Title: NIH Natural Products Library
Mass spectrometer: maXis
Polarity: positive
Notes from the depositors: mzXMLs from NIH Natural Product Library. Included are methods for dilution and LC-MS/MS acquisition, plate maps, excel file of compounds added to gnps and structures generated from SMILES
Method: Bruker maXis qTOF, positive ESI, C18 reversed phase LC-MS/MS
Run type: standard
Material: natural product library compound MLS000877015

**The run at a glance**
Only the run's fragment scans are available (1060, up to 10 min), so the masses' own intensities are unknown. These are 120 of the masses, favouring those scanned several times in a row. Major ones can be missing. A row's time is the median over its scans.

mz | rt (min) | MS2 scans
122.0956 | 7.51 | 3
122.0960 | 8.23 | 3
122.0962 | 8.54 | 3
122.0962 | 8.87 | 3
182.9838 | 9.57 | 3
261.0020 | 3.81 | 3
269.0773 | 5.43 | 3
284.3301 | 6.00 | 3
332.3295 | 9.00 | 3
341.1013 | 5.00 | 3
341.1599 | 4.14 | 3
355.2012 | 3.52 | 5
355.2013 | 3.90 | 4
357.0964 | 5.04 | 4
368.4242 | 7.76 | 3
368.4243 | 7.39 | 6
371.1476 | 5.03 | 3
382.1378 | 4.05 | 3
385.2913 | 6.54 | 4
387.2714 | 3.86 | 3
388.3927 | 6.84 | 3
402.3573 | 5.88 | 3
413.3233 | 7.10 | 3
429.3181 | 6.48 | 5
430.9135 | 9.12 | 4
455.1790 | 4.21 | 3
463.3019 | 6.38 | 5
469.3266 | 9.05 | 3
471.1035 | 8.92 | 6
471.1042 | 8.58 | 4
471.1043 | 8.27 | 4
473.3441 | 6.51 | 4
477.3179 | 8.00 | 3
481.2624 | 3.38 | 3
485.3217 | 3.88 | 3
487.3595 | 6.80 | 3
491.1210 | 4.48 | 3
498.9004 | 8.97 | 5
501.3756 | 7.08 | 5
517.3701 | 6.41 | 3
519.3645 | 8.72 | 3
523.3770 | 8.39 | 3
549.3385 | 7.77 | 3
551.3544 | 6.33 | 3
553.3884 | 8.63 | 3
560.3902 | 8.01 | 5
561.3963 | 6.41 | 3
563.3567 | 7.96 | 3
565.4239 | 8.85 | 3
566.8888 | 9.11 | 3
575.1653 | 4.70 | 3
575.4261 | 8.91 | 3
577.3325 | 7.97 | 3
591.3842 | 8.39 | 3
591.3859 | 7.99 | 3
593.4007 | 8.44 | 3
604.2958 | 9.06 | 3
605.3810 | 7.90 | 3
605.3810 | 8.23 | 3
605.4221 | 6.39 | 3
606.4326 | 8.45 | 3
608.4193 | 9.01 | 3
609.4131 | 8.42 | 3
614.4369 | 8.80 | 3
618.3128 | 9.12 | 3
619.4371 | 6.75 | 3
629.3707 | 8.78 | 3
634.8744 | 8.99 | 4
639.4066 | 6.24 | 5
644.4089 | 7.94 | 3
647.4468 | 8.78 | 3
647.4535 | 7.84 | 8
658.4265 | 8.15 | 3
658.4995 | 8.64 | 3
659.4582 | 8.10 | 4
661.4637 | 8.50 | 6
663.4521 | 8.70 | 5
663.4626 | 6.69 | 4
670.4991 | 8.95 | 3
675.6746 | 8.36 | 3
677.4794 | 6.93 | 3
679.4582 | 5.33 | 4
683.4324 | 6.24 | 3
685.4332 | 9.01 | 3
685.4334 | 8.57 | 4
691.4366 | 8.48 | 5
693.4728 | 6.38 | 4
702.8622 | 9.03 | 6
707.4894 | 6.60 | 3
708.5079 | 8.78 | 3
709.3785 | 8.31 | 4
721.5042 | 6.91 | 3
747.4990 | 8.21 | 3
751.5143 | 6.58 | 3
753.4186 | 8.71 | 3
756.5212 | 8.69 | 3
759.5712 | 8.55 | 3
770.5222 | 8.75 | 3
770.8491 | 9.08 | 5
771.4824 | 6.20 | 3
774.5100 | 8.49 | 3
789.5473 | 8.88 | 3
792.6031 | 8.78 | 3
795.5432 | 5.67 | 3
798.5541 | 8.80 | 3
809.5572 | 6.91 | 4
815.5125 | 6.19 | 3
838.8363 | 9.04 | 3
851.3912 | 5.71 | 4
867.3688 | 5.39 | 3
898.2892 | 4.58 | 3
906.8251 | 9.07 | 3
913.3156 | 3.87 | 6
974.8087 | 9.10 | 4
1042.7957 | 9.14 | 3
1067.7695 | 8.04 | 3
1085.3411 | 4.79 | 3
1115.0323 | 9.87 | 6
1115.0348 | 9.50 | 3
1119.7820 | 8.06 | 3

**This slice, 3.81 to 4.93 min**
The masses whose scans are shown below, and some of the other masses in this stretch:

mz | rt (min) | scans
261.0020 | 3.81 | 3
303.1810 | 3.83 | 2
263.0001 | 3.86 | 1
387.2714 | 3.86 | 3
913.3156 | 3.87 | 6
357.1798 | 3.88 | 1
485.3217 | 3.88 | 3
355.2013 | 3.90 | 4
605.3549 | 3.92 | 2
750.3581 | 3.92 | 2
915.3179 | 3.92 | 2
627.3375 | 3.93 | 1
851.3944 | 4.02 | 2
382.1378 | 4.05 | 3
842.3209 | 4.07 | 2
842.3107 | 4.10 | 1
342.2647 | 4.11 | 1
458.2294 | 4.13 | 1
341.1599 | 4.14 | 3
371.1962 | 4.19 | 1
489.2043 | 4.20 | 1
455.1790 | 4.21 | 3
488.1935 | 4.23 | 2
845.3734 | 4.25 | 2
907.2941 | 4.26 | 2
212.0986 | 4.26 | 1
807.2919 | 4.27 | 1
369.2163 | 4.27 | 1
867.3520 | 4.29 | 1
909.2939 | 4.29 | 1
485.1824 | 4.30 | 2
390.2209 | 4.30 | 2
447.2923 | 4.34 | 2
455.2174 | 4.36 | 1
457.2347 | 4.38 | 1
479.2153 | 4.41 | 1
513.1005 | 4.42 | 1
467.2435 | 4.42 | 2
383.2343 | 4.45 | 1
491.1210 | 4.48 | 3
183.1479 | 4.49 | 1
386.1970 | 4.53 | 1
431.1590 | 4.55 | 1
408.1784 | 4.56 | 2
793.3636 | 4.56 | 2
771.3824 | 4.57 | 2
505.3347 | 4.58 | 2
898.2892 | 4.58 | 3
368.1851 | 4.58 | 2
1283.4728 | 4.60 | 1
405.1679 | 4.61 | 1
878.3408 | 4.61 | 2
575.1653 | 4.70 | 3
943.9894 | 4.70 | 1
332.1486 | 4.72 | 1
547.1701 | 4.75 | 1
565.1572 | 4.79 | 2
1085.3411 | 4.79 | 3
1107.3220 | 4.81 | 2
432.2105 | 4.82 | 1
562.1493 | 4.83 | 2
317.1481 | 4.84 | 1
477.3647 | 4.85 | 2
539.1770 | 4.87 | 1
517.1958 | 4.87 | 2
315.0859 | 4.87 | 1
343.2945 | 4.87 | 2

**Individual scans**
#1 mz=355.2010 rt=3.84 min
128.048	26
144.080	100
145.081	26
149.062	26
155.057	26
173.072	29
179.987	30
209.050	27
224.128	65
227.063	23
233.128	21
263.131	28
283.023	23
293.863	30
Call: Tentative composition C21H27N2O3+. (p = 0.88)

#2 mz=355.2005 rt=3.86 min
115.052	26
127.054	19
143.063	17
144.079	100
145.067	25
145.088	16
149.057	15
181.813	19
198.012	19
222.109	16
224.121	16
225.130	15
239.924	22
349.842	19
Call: Tentative composition C21H27N2O3+. (p = 0.88)

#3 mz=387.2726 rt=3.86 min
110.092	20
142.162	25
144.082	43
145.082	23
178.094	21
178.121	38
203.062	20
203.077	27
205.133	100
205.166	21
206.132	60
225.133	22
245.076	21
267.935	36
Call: Tentative composition C20H36N4NaO2+. This scan alone may not settle the call. (p = 0.87)

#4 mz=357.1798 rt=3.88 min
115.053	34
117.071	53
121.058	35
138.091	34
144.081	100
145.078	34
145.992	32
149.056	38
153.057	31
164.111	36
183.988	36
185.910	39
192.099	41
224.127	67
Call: C20H25N2O4+; most likely C20H24N2O4 as [M+H]+. No structure assigned. (p = 0.72)

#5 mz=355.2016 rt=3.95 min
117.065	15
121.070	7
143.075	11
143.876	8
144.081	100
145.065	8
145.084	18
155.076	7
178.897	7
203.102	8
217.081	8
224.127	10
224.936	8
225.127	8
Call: Composition C21H27N2O3+; not identified further. (p = 0.98) Class: Indoles and derivatives.

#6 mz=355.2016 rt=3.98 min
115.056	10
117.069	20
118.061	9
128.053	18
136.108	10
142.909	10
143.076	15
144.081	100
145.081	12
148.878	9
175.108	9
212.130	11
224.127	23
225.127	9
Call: Composition C21H27N2O3+; not identified further. (p = 0.98) Class: Indoles and derivatives.

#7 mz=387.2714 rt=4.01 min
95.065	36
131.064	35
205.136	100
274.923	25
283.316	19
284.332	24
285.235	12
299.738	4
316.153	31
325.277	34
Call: Composition C20H36N4NaO2+; not identified further. This scan alone may not settle the call. Much of the strong signal is not assigned to this ion.

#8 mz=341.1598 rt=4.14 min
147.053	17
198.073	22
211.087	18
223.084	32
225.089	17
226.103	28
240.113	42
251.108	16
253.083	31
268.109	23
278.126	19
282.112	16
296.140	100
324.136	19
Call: Tentatively aurantiomide C, CC(C)C=C1NC(=O)C(CCC(N)=O)n2c1nc1ccccc1c2=O (C18H20N4O3, [M+H]+). (p = 0.68).
Chance of each structure for C18H20N4O3 [M+H]+:
- 0.68 aurantiomide C, CC(C)C=C1NC(=O)C(CCC(N)=O)n2c1nc1ccccc1c2=O
- 0.32 other

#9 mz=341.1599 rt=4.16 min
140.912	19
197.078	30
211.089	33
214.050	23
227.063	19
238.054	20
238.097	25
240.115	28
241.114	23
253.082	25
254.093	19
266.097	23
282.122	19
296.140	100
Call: Tentative composition C18H21N4O3+. (p = 0.58).
Chance of each structure for C18H20N4O3 [M+H]+:
- 0.48 aurantiomide C, CC(C)C=C1NC(=O)C(CCC(N)=O)n2c1nc1ccccc1c2=O
- 0.52 other

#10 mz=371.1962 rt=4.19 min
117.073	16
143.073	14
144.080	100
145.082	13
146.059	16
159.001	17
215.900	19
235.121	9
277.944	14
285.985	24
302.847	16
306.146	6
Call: Tentative composition C21H27N2O4+. (p = 0.68)

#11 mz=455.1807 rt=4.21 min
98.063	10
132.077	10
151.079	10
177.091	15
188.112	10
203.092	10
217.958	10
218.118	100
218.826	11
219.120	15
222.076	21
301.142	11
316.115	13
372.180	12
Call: [M+H]+ of C24H26N2O7, probably COC(=O)c1cc(NC(=O)CN2CCc3cc4c(cc3C2)OCCCO4)cc(C(=O)OC)c1. (p = 0.83).
Chance of each structure for C24H26N2O7 [M+H]+:
- 0.83 COC(=O)c1cc(NC(=O)CN2CCc3cc4c(cc3C2)OCCCO4)cc(C(=O)OC)c1
- 0.17 other

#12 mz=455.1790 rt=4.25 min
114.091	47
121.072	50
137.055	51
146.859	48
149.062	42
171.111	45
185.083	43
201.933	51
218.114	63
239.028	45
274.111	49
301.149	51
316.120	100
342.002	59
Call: Tentatively COC(=O)c1cc(NC(=O)CN2CCc3cc4c(cc3C2)OCCCO4)cc(C(=O)OC)c1 (C24H26N2O7, [M+H]+). (p = 0.55). Class: Benzene and substituted derivatives. This scan alone may not settle the call.
Chance of each structure for C24H26N2O7 [M+H]+:
- 0.55 COC(=O)c1cc(NC(=O)CN2CCc3cc4c(cc3C2)OCCCO4)cc(C(=O)OC)c1
- 0.45 other

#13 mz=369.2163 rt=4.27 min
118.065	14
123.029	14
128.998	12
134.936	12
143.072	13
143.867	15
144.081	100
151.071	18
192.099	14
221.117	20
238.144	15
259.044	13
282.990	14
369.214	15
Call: Tentative composition C22H29N2O3+. (p = 0.87). Class: Indoles and derivatives.
Chance of each structure for C22H28N2O3 [M+H]+:
- 0.14 Hirsutine, CCC1CN2CCc3c([nH]c4ccccc34)C2CC1C(=COC)C(=O)OC
- 0.86 other

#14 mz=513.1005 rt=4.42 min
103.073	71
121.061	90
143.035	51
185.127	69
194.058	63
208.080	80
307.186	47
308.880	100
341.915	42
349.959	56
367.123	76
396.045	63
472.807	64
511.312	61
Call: Tentative composition C23H23ClN2NaO8+. This ion alone may not settle the call. (p = 0.72)

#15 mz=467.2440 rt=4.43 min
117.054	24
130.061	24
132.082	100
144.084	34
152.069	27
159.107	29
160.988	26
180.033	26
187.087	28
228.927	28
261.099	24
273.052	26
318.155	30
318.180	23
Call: Tentative composition C29H31N4O2+. This scan alone may not settle the call. Much of the strong signal is not assigned to this ion.

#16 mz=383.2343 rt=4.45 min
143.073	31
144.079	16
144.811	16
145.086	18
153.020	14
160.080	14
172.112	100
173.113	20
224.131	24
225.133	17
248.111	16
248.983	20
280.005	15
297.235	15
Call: Tentative composition C23H31N2O3+. (p = 0.64)

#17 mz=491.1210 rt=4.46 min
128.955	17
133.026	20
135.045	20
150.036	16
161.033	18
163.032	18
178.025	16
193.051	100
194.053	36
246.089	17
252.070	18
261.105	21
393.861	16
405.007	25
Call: [M+H]+ of C23H23ClN2O8, probably COc1cc(OC)c(NC(=O)C2CCC(=O)N2C2OC(=O)c3c2ccc(OC)c3OC)cc1Cl. (p = 0.83).
Chance of each structure for C23H23ClN2O8 [M+H]+:
- 0.83 COc1cc(OC)c(NC(=O)C2CCC(=O)N2C2OC(=O)c3c2ccc(OC)c3OC)cc1Cl
- 0.17 other

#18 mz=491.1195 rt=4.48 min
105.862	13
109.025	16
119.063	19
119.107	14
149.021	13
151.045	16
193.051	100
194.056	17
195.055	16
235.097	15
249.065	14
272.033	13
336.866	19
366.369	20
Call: [M+H]+ of C23H23ClN2O8: COc1cc(OC)c(NC(=O)C2CCC(=O)N2C2OC(=O)c3c2ccc(OC)c3OC)cc1Cl. (p = 1.00). Class: Carboxylic acids and derivatives.
Chance of each structure for C23H23ClN2O8 [M+H]+:
- 1.00 COc1cc(OC)c(NC(=O)C2CCC(=O)N2C2OC(=O)c3c2ccc(OC)c3OC)cc1Cl
- 0.00 other

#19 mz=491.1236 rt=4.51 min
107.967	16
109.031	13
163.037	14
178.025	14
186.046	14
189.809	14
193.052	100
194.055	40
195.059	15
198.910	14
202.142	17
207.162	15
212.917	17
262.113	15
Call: [M+H]+ of C23H23ClN2O8, probably COc1cc(OC)c(NC(=O)C2CCC(=O)N2C2OC(=O)c3c2ccc(OC)c3OC)cc1Cl. (p = 0.83). Class: Carboxylic acids and derivatives.
Chance of each structure for C23H23ClN2O8 [M+H]+:
- 0.83 COc1cc(OC)c(NC(=O)C2CCC(=O)N2C2OC(=O)c3c2ccc(OC)c3OC)cc1Cl
- 0.17 other

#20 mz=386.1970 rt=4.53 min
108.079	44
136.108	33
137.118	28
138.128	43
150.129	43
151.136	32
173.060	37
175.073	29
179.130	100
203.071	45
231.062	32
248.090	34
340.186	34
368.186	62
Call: Level 3: C22H27NO5 | [M+H]+ | Cc1c(C)c2ccc(OCC(=O)N3CCC4(O)CCCCC4C3)cc2oc1=O or isomer Ambiguous: CCc1cc(=O)oc2cc(OCC(=O)N3CCC4(O)CCCCC4C3)ccc12 fits too. Belongs to Phenylpropanoids and polyketides > Coumarins and derivatives.

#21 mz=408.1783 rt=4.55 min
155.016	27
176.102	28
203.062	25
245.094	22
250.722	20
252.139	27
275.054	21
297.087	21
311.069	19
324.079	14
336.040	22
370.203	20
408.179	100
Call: Comes out with scan 20, and the two masses fit one molecule, C22H27NO5, as [M+H]+ there and [M+Na]+ here. That would make the ion C22H27NNaO5+.

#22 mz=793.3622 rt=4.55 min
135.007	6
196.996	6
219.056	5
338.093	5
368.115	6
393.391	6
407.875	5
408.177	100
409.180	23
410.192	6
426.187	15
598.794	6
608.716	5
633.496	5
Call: Comes out with scan 20, and the two masses fit one molecule, C22H27NO5, as [M+H]+ there and [2M+Na]+ here. [2M+Na]+ of C22H27NO5; a weak lead is Cc1c(C)c2ccc(OCC(=O)N3CCC4(O)CCCCC4C3)cc2oc1=O or something close to it. This ion alone may not settle the call. (p = 0.69)

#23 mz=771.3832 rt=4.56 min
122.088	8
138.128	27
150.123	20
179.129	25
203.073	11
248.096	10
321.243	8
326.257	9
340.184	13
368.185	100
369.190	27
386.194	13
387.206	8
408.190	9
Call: Comes out with scan 20, and together they fit one molecule, C22H27NO5, as [M+H]+ there and [2M+H]+ here. That would make the ion C44H55N2O10+.

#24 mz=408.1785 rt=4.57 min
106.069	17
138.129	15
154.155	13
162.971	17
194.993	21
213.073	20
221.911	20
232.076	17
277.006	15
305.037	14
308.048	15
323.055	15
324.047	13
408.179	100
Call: Elutes with scan 20, and the two masses fit one molecule, C22H27NO5, as [M+H]+ there and [M+Na]+ here. The ion is then C22H27NNaO5+.

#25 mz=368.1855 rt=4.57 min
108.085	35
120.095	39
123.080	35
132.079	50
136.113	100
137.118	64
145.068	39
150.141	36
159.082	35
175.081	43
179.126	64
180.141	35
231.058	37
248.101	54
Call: Comes out with scan 20, and together they fit one molecule, C22H27NO5, as [M+H]+ there and [M+H-H2O]+ here. So this ion is probably C22H26NO4+.

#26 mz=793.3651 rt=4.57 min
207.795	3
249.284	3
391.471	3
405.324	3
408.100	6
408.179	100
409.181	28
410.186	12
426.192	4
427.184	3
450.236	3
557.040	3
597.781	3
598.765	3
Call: Appears at about the same time as scan 20, and the two masses fit one molecule, C22H27NO5, as [M+H]+ there and [2M+Na]+ here. [2M+Na]+ of C22H27NO5; a weak lead is Cc1c(C)c2ccc(OCC(=O)N3CCC4(O)CCCCC4C3)cc2oc1=O or something close to it. This ion alone may not settle the call. (p = 0.68)

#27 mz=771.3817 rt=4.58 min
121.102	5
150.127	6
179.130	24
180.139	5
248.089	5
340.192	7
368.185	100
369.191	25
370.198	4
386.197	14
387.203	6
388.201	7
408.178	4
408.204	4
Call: Appears at about the same time as scan 20, and together they fit one molecule, C22H27NO5, as [M+H]+ there and [2M+H]+ here. So this ion is probably C44H55N2O10+.

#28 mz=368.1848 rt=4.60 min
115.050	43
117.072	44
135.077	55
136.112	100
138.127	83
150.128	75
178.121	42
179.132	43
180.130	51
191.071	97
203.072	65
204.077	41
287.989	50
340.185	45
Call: Comes out with scan 20, and the two masses fit one molecule, C22H27NO5, as [M+H]+ there and [M+H-H2O]+ here. That would make the ion C22H26NO4+.

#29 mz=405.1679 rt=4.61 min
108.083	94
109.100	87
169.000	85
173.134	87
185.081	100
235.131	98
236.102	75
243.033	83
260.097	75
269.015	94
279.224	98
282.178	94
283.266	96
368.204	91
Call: Tentative composition C23H26NaO5+. This ion alone may not settle the call. Much of the strong signal is not assigned to this ion.

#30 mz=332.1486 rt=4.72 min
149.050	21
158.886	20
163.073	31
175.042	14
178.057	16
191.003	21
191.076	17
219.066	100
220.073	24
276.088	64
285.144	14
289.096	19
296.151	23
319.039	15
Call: Tentative composition C18H22NO5+. (p = 0.51)

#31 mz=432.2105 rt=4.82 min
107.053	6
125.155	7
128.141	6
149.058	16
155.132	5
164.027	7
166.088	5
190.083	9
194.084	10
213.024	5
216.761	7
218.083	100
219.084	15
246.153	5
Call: Tentative composition C22H30N3O6+. (p = 0.85)

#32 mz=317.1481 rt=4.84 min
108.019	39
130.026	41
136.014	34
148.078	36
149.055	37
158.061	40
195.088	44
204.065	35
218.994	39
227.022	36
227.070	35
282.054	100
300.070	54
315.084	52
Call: Tentative composition C17H21N2O4+. This ion alone may not settle the call. Much of the strong signal is not assigned to this ion.

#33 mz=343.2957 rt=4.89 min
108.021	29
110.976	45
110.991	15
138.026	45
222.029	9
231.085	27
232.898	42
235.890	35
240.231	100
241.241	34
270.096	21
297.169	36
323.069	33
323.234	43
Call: Tentative composition C19H39N2O3+. Much of the strong signal is not assigned to this ion.

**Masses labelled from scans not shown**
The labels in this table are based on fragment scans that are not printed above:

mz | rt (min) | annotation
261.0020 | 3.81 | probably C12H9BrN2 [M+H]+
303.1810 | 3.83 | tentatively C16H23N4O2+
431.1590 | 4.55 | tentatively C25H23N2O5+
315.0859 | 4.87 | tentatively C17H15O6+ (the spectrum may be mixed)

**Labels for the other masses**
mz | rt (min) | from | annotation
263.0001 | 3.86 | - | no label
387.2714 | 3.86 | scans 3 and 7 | tentatively C20H36N4NaO2+
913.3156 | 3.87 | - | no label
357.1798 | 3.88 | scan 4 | probably C20H24N2O4 [M+H]+
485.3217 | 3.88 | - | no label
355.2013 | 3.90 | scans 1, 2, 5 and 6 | tentatively C21H27N2O3+
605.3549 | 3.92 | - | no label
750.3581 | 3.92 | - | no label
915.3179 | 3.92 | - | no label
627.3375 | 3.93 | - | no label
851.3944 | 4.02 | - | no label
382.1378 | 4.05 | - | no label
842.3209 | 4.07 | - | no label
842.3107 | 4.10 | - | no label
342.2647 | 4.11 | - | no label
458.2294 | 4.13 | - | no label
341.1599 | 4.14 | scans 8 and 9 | tentatively aurantiomide C, C18H20N4O3 [M+H]+
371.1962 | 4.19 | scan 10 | tentatively C21H27N2O4+
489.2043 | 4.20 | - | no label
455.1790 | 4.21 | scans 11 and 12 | likely COC(=O)c1cc(NC(=O)CN2CCc3cc4c(cc3C2)OCCCO4)cc(C(=O)OC)c1, C24H26N2O7 [M+H]+
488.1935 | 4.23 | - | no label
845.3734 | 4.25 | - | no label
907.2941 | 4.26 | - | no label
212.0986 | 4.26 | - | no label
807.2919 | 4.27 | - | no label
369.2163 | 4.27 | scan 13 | tentatively C22H29N2O3+
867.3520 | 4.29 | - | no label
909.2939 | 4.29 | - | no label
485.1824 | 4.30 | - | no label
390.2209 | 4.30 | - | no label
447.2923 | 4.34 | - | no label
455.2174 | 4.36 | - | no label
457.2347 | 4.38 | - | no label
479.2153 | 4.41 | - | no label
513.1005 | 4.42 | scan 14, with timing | probably [M+Na]+ of the molecule that gives 491.1210 (C23H23ClN2O8)
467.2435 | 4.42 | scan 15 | tentatively C29H31N4O2+ (the spectrum may be mixed)
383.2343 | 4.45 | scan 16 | tentatively C23H31N2O3+
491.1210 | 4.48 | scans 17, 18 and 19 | likely COc1cc(OC)c(NC(=O)C2CCC(=O)N2C2OC(=O)c3c2ccc(OC)c3OC)cc1Cl, C23H23ClN2O8 [M+H]+
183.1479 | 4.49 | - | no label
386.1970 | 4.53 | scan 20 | tentatively Cc1c(C)c2ccc(OCC(=O)N3CCC4(O)CCCCC4C3)cc2oc1=O or an isomer, C22H27NO5 [M+H]+
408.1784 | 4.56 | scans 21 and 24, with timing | probably [M+Na]+ of the molecule that gives 386.1970 (C22H27NO5)
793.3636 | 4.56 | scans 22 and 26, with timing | probably [2M+Na]+ of the molecule that gives 386.1970 (C22H27NO5)
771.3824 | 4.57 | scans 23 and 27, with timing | probably [2M+H]+ of the molecule that gives 386.1970 (C22H27NO5)
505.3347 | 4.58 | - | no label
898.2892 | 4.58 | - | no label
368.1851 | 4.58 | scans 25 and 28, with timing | probably [M+H-H2O]+ of the molecule that gives 386.1970 (C22H27NO5)
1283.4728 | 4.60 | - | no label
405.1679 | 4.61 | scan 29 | tentatively C23H26NaO5+ (the spectrum may be mixed)
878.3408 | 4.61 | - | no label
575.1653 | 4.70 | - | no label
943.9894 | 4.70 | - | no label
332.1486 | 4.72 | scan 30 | tentatively C18H22NO5+
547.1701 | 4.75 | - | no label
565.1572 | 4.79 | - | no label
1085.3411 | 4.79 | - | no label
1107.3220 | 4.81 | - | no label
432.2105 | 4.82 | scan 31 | tentatively C22H30N3O6+
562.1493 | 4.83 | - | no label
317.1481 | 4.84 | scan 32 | tentatively C17H21N2O4+ (the spectrum may be mixed)
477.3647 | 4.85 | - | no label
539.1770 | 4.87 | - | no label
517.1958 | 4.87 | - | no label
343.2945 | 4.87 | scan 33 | tentatively C19H39N2O3+ (the spectrum may be mixed)

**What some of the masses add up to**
- At 4.48 min, 2 masses probably come from one molecule, likely COc1cc(OC)c(NC(=O)C2CCC(=O)N2C2OC(=O)c3c2ccc(OC)c3OC)cc1Cl (C23H23ClN2O8): 491.1210 [M+H]+ and 513.1005 [M+Na]+.
- At 4.53 min, 5 masses probably come from one molecule, tentatively Cc1c(C)c2ccc(OCC(=O)N3CCC4(O)CCCCC4C3)cc2oc1=O or an isomer (C22H27NO5): 386.1970 [M+H]+, 408.1784 [M+Na]+, 368.1851 [M+H-H2O]+, 771.3824 [2M+H]+ and 793.3636 [2M+Na]+.